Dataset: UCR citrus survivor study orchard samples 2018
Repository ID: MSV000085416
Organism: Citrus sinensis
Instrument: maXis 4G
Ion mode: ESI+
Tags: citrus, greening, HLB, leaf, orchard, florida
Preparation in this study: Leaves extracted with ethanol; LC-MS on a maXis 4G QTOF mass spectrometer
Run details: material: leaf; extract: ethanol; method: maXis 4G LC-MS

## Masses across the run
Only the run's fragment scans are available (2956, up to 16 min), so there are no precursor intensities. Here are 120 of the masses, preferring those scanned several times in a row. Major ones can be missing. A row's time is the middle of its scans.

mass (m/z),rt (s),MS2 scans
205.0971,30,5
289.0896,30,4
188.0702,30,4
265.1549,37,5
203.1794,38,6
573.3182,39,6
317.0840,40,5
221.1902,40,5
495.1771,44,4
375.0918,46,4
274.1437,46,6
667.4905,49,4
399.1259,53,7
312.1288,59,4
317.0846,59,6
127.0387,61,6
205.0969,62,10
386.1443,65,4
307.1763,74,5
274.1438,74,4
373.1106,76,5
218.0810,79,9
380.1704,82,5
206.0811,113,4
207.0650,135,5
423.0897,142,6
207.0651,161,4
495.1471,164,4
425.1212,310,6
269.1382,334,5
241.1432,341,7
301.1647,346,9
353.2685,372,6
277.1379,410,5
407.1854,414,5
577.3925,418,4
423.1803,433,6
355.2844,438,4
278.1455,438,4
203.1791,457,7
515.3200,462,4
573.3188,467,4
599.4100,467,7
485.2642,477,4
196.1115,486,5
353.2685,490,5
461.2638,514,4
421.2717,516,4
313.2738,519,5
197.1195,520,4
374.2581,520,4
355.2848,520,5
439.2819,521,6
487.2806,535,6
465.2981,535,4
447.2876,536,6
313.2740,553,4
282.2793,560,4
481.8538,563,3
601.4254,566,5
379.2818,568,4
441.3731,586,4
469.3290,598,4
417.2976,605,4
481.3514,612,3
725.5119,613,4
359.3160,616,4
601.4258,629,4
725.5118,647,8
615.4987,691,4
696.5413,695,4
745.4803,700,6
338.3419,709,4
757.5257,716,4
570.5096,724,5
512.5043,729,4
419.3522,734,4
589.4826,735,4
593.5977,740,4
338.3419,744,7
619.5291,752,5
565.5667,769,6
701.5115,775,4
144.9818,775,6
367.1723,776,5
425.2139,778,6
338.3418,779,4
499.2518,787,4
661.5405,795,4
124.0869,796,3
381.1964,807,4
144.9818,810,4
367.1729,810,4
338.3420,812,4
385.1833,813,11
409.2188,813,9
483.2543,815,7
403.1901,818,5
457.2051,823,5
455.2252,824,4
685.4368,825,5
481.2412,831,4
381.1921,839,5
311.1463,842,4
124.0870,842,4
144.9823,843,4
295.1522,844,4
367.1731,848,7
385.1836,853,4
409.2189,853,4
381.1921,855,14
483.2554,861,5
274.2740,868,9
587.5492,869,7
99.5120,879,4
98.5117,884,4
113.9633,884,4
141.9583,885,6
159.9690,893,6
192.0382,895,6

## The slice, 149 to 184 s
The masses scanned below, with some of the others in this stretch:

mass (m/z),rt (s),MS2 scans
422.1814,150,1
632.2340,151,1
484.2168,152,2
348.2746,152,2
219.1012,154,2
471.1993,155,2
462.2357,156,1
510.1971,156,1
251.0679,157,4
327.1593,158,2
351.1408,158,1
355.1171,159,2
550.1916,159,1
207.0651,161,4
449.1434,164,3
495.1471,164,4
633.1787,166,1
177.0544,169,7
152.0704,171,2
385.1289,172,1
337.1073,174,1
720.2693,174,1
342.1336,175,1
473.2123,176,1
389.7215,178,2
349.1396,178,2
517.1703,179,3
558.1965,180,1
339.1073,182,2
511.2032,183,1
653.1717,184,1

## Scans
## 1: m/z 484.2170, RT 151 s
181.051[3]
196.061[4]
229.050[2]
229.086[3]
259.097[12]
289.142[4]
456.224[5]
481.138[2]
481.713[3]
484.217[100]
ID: Ion C22H31N5NaO6+, likely [M+Na]+ of C22H31N5O6; structure open. Estimated probability 0.85. Class: Carboxylic acids and derivatives. This ion alone may not settle the call.
Annotated peaks:
196.061: C10H6N5+
229.086: C14H13O3+
484.217: C22H31N5NaO6+ precursor

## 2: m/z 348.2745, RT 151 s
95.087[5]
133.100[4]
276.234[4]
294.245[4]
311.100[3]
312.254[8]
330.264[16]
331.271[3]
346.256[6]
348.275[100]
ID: Ion C18H38NO5+, likely [M+H]+ of C18H37NO5; structure open. Estimated probability 0.93.
Annotated peaks:
312.254: C18H34NO3+
330.264: C18H36NO4+
348.275: C18H38NO5+ precursor

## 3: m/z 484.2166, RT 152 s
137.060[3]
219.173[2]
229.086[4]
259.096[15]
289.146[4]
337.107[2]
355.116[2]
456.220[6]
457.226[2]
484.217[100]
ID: Ion C22H31N5NaO6+, likely [M+Na]+ of C22H31N5O6; structure open. This ion alone may not settle the call. Estimated probability 0.76.
Annotated peaks:
137.060: C8H9O2+
229.086: C14H13O3+
289.146: C20H19NO+•
456.220: C21H31N5NaO5+
484.217: C22H31N5NaO6+ precursor

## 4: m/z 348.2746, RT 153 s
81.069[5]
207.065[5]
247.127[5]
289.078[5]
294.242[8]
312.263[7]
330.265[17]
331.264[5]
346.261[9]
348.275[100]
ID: Ion formula C18H38NO5+; adduct and structure open. A better scan would help confirm this.

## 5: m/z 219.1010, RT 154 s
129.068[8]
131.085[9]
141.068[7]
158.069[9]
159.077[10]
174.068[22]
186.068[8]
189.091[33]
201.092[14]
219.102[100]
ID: Ion C13H15O3+, likely [M+H-H2O]+ of C13H16O4; structure open. A better scan would help confirm this. Estimated probability 0.82.
Chance of each structure for C13H16O4 [M+H-H2O]+:
COc1cc(C2OCC3COCC32)ccc1O (36%)
COc1cc(C23COCC2COC3)ccc1O (13%)
not listed (51%)
Annotated peaks:
131.085: C10H11+
174.068: C11H10O2+•
186.068: C12H10O2+•
189.091: C12H13O2+
219.102: C13H15O3+ precursor

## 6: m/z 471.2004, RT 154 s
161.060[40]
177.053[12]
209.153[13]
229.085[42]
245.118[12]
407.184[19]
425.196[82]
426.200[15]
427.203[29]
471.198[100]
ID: Tentatively Limonin, CC1(C)OC2CC(=O)OCC23C1CC(=O)C1(C)C3CCC2(C)C(c3ccoc3)OC(=O)C3OC321 (C26H30O8, [M+H]+). Estimated probability 0.57.
Chance of each structure for C26H30O8 [M+H]+:
Limonin, CC1(C)OC2CC(=O)OCC23C1CC(=O)C1(C)C3CCC2(C)C(c3ccoc3)OC(=O)C3OC321 (57%)
CC1(O)CC2CC(=O)OCC23C1CC(=O)C1(C)C3CCC2(C)C(c3ccoc3)OC(=O)C3OC321 (8%)
CC1(C)OC2CC(=O)OCC23C1CC(=O)C1(C)C3CCC2(C)C(c3ccco3)OC(=O)C3OC321 (8%)
not listed (27%)
Annotated peaks:
161.060: C10H9O2+
209.153: C13H21O2+
229.085: C14H13O3+
245.118: C15H17O3+
407.184: C25H27O5+
425.196: C25H29O6+

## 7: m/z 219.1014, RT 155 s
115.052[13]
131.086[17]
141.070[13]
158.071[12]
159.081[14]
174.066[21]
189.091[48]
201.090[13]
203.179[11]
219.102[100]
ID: Ion C13H15O3+, likely [M+H]+ of C13H14O3; structure open. Estimated probability 0.77.
Annotated peaks:
131.086: C10H11+
141.070: C11H9+
159.081: C11H11O+
174.066: C11H10O2+•
189.091: C12H13O2+
201.090: C13H13O2+
219.102: C13H15O3+ precursor

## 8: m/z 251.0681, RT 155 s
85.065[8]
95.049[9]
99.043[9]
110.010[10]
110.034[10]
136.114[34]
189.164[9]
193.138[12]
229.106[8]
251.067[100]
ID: Ion formula C14H12NaO3+; adduct and structure open. This ion alone may not settle the call.

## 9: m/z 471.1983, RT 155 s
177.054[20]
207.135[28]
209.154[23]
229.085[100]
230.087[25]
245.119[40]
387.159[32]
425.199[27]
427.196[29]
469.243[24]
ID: No confident formula. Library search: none.

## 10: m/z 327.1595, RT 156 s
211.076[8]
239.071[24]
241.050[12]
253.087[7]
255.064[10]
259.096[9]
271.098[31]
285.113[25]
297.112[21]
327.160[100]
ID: Ion formula C20H23O4+; adduct and structure open. A better scan would help confirm this.

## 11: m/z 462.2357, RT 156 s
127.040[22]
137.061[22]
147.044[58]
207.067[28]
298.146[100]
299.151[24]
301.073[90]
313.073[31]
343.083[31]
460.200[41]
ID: Comes out with scan 1, and the two masses fit one molecule, C22H31N5O6, as [M+Na]+ there and [M+H]+ here. The ion is then C22H32N5O6+.

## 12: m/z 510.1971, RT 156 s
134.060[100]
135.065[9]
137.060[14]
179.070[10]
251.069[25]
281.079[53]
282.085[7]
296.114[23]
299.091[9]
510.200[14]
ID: Tentative composition C24H32NO11+. Estimated probability 0.70.
Annotated peaks:
134.060: C8H8NO+
137.060: C8H9O2+
179.070: C10H11O3+
251.069: C16H11O3+
299.091: C17H15O5+
510.200: C24H32NO11+ precursor

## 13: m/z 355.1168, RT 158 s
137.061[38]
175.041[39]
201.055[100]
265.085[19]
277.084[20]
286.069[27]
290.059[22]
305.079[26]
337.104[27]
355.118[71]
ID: Ion formula C20H19O6+; adduct and structure open. A better scan would help confirm this.

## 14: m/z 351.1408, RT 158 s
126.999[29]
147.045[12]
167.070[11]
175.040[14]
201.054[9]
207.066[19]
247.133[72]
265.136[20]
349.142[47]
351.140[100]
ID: Tentative composition C16H24NaO7+.

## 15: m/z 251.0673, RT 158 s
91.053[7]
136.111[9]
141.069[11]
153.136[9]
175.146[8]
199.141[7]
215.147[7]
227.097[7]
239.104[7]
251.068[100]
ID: Low-mass fragments fit 141.069 C11H9+, 91.053 C7H7+. Often a marker: 91.053 (benzyl or tropylium); isomers are possible. No confident formula. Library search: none.

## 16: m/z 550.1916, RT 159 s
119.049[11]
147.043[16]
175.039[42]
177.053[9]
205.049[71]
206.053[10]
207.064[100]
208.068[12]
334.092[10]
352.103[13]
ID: Ion C26H32NO12+, likely [M+H]+ of C26H31NO12; structure open. Estimated probability 0.93.
Chance of each structure for C26H31NO12 [M+H]+:
COc1cc(C(O)C(CO)Oc2c(OC)cc(C=CC(=O)NC(CCC(=O)O)C(=O)O)cc2OC)ccc1O (in silico) (15%)
not listed (85%)
Annotated peaks:
119.049: C8H7O+
147.043: C9H7O2+
175.039: C10H7O3+
177.053: C10H9O3+
205.049: C11H9O4+
207.064: C11H11O4+
334.092: C16H16NO7+
352.103: C16H18NO8+

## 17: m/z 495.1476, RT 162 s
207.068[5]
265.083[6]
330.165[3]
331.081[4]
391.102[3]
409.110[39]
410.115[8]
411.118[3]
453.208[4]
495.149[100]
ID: Tentatively COc1cc(C=CC(=O)OCC2OC(OC(C)(C)C(=O)O)C(O)C(O)C2O)cc(OC)c1O or a related isomer (C21H28O12, [M+Na]+). Estimated probability 0.59. Class: Cinnamic acids and derivatives.
Annotated peaks:
265.083: C15H14NaO3+
391.102: C19H19O9+
495.149: C21H28NaO12+ precursor

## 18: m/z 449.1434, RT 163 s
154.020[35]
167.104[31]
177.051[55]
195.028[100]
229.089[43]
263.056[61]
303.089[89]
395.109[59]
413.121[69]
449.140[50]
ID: Neutral losses: 2 H2O to 413.121. Candidate ion formulas, none certain: C21H20F3N4O4+ 0.11. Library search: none.

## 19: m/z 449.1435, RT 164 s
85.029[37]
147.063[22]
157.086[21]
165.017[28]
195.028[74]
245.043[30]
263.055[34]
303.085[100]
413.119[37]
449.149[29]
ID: Neutral losses: C6H10O4 to 303.085. Low-mass fragments fit 157.086 C8H13O3+. No confident formula. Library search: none.

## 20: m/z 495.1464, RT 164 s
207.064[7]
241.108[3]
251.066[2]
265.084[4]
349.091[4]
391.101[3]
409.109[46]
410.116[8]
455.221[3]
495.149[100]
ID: Tentatively COc1cc(C=CC(=O)OCC2OC(OC(C)(C)C(=O)O)C(O)C(O)C2O)cc(OC)c1O or a related isomer (C21H28O12, [M+Na]+). Estimated probability 0.58. Class: Cinnamic acids and derivatives.
Annotated peaks:
207.064: C11H11O4+
265.084: C15H14NaO3+
349.091: C17H17O8+
409.109: C17H22NaO10+
410.116: C17H23NaO10+•
495.149: C21H28NaO12+ precursor

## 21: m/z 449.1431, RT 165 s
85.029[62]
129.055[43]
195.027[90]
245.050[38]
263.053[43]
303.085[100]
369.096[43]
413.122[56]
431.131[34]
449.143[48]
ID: Ion C22H25O10+, likely [M+H]+ of C22H24O10; structure open. Estimated probability 0.77.
Annotated peaks:
85.029: C4H5O2+
245.050: C6H13O10+
303.085: C16H15O6+
369.096: C20H17O7+
413.122: C22H21O8+
431.131: C22H23O9+
449.143: C22H25O10+ precursor

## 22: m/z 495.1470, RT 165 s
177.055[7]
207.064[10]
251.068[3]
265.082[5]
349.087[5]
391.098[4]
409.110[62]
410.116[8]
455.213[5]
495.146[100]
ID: Ion C21H28NaO12+, likely [M+Na]+ of C21H28O12; structure open. Estimated probability 0.75.
Chance of each structure for C21H28O12 [M+Na]+:
COc1cc(C=CC(=O)OCC2OC(OC(C)(C)C(=O)O)C(O)C(O)C2O)cc(OC)c1O (19%)
not listed (81%)
Annotated peaks:
177.055: C10H9O3+
207.064: C11H11O4+
251.068: C14H12NaO3+
265.082: C15H14NaO3+
349.087: C15H18NaO8+
391.098: C17H20NaO9+
409.110: C17H22NaO10+
410.116: C17H23NaO10+•
495.146: C21H28NaO12+ precursor

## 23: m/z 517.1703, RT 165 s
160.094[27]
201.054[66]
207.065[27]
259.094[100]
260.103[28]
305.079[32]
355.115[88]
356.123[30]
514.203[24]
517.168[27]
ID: Tentative composition C26H29O11+. A better scan would help confirm this.

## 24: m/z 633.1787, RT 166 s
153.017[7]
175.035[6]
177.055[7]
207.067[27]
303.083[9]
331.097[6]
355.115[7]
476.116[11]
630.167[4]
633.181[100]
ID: Ion formula C28H34NaO15+; adduct and structure open. Estimated probability 0.97.
Annotated peaks:
153.017: C5H6NaO4+
175.035: C8H8NaO3+
177.055: C10H9O3+
303.083: C14H16NaO6+
331.097: C21H15O4+
476.116: C19H24O14+•
633.181: C28H34NaO15+ precursor

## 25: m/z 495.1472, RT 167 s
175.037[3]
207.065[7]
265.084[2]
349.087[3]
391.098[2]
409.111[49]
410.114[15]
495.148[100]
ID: [M+Na]+ of C21H28O12; probably COc1cc(C=CC(=O)OCC2OC(OC(C)(C)C(=O)O)C(O)C(O)C2O)cc(OC)c1O or a near isomer. Estimated probability 0.72. Class: Cinnamic acids and derivatives.
Annotated peaks:
207.065: C11H11O4+
265.084: C15H14NaO3+
349.087: C15H18NaO8+
391.098: C17H20NaO9+
495.148: C21H28NaO12+ precursor

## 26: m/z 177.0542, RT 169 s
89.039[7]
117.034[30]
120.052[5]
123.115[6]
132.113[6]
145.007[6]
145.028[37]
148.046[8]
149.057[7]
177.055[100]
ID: Ion C10H9O3+, likely [M+H]+ of C10H8O3; structure open. Estimated probability 0.88.
Annotated peaks:
89.039: C7H5+
117.034: C8H5O+
145.028: C9H5O2+
177.055: C10H9O3+ precursor

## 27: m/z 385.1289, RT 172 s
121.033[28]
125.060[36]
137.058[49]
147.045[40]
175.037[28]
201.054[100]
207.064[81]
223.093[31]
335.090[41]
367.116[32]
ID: Tentative composition C21H21O7+. A better scan would help confirm this.

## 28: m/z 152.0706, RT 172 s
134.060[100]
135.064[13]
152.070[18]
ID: Ion C8H10NO2+, likely [M+H]+ of C8H9NO2; structure open. A better scan would help confirm this. Estimated probability 0.89.
Chance of each structure for C8H9NO2 [M+H]+:
2-Amino-3-methylbenzoic acid, Cc1cccc(C(=O)O)c1N (10%)
not listed (90%)
Annotated peaks:
134.060: C8H8NO+
152.070: C8H10NO2+ precursor

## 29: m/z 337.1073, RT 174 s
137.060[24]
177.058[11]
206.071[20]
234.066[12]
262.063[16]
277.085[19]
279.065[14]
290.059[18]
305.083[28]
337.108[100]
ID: Ion formula C20H17O5+; adduct and structure open.

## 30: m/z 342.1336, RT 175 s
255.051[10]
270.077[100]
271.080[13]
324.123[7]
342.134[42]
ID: Ion C19H20NO5+, likely [M+H]+ of C19H19NO5; structure open. Estimated probability 0.92.
Annotated peaks:
270.077: C15H12NO4+
324.123: C19H18NO4+
342.134: C19H20NO5+ precursor

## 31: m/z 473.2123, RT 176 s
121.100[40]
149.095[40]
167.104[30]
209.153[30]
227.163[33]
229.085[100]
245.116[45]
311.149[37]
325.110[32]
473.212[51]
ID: Tentative composition C24H34NaO8+. A better scan would help confirm this. Estimated probability 0.80.
Annotated peaks:
121.100: C9H13+
149.095: C10H13O+
167.104: C8H16NaO2+
209.153: C13H21O2+
227.163: C11H24NaO3+
229.085: C14H13O3+
245.116: C15H17O3+
311.149: C16H23O6+
473.212: C24H34NaO8+ precursor

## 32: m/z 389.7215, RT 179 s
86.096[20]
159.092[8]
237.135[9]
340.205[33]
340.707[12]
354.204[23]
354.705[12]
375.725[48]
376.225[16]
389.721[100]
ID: Low-mass fragments fit 159.092 C10H11N2+, 86.096 C5H12N+. Often a marker: 159.092 (tryptophan immonium), 86.096 (leucine or isoleucine immonium); isomers are possible. No confident formula. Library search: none.

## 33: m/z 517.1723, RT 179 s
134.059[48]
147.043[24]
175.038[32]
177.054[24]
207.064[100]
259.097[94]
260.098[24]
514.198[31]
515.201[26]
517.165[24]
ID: Ion C26H29O11+, likely [M+H]+ of C26H28O11; structure open. A better scan would help confirm this. Estimated probability 0.77.
Annotated peaks:
147.043: C9H7O2+
175.038: C10H7O3+
177.054: C10H9O3+
207.064: C11H11O4+
259.097: C15H15O4+
517.165: C26H29O11+ precursor

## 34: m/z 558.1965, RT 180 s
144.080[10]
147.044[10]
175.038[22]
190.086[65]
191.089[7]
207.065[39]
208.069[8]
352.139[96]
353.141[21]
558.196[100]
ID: Tentative composition C28H32NO11+. Estimated probability 0.76.
Annotated peaks:
144.080: C10H10N+
147.044: C9H7O2+
175.038: C10H7O3+
190.086: C11H12NO2+
207.065: C11H11O4+
352.139: C17H22NO7+
558.196: C28H32NO11+ precursor

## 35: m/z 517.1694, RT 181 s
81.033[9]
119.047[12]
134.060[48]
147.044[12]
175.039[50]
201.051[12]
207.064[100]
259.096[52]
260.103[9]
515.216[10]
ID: Ion C26H29O11+, likely [M+H]+ of C26H28O11; structure open. Estimated probability 0.80. Class: Cinnamic acids and derivatives.
Annotated peaks:
81.033: C5H5O+
147.044: C9H7O2+
175.039: C10H7O3+
207.064: C11H11O4+
259.096: C15H15O4+

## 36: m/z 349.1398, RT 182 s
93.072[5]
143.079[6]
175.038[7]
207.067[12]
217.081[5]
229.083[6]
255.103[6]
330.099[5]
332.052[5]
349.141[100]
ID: Tentative composition C20H22NaO4+. A better scan would help confirm this.

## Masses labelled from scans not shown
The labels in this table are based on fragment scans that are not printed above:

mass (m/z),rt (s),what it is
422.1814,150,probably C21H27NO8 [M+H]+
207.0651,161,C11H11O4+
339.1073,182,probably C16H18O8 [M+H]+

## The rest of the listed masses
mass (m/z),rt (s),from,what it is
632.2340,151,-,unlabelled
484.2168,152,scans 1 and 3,probably C22H31N5O6 [M+Na]+
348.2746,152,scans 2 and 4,probably C18H37NO5 [M+H]+
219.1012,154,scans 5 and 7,probably C13H16O4 [M+H-H2O]+
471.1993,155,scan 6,"tentatively Limonin, C26H30O8 [M+H]+"
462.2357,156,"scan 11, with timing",probably [M+H]+ of the molecule that gives 484.2168 (C22H31N5O6)
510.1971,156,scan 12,tentatively C24H32NO11+
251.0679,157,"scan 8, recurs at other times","probably C14H12NaO3+ (perhaps background, or a peak's tail)"
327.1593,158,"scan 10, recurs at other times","probably C20H23O4+ (perhaps background, or a peak's tail)"
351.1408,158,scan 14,tentatively C16H24NaO7+
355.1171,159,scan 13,probably C20H19O6+
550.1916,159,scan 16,probably C26H31NO12 [M+H]+
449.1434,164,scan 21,probably C22H24O10 [M+H]+
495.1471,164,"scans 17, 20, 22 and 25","likely COc1cc(C=CC(=O)OCC2OC(OC(C)(C)C(=O)O)C(O)C(O)C2O)cc(OC)c1O or an isomer, C21H28O12 [M+Na]+"
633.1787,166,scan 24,C28H34NaO15+
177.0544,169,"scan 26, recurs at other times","probably C10H8O3 [M+H]+ (perhaps background, or a peak's tail)"
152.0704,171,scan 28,probably C8H9NO2 [M+H]+
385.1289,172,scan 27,tentatively C21H21O7+
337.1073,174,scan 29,probably C20H17O5+
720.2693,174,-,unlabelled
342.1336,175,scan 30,probably C19H19NO5 [M+H]+
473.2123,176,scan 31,tentatively C24H34NaO8+
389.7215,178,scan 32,unlabelled
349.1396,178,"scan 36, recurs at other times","tentatively C20H22NaO4+ (perhaps background, or a peak's tail)"
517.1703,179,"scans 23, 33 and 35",probably C26H28O11 [M+H]+
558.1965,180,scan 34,tentatively C28H32NO11+
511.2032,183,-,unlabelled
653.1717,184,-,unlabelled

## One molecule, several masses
- At 152 s, 2 masses probably come from one molecule, C22H31N5O6: 484.2168 [M+Na]+ and 462.2357 [M+H]+.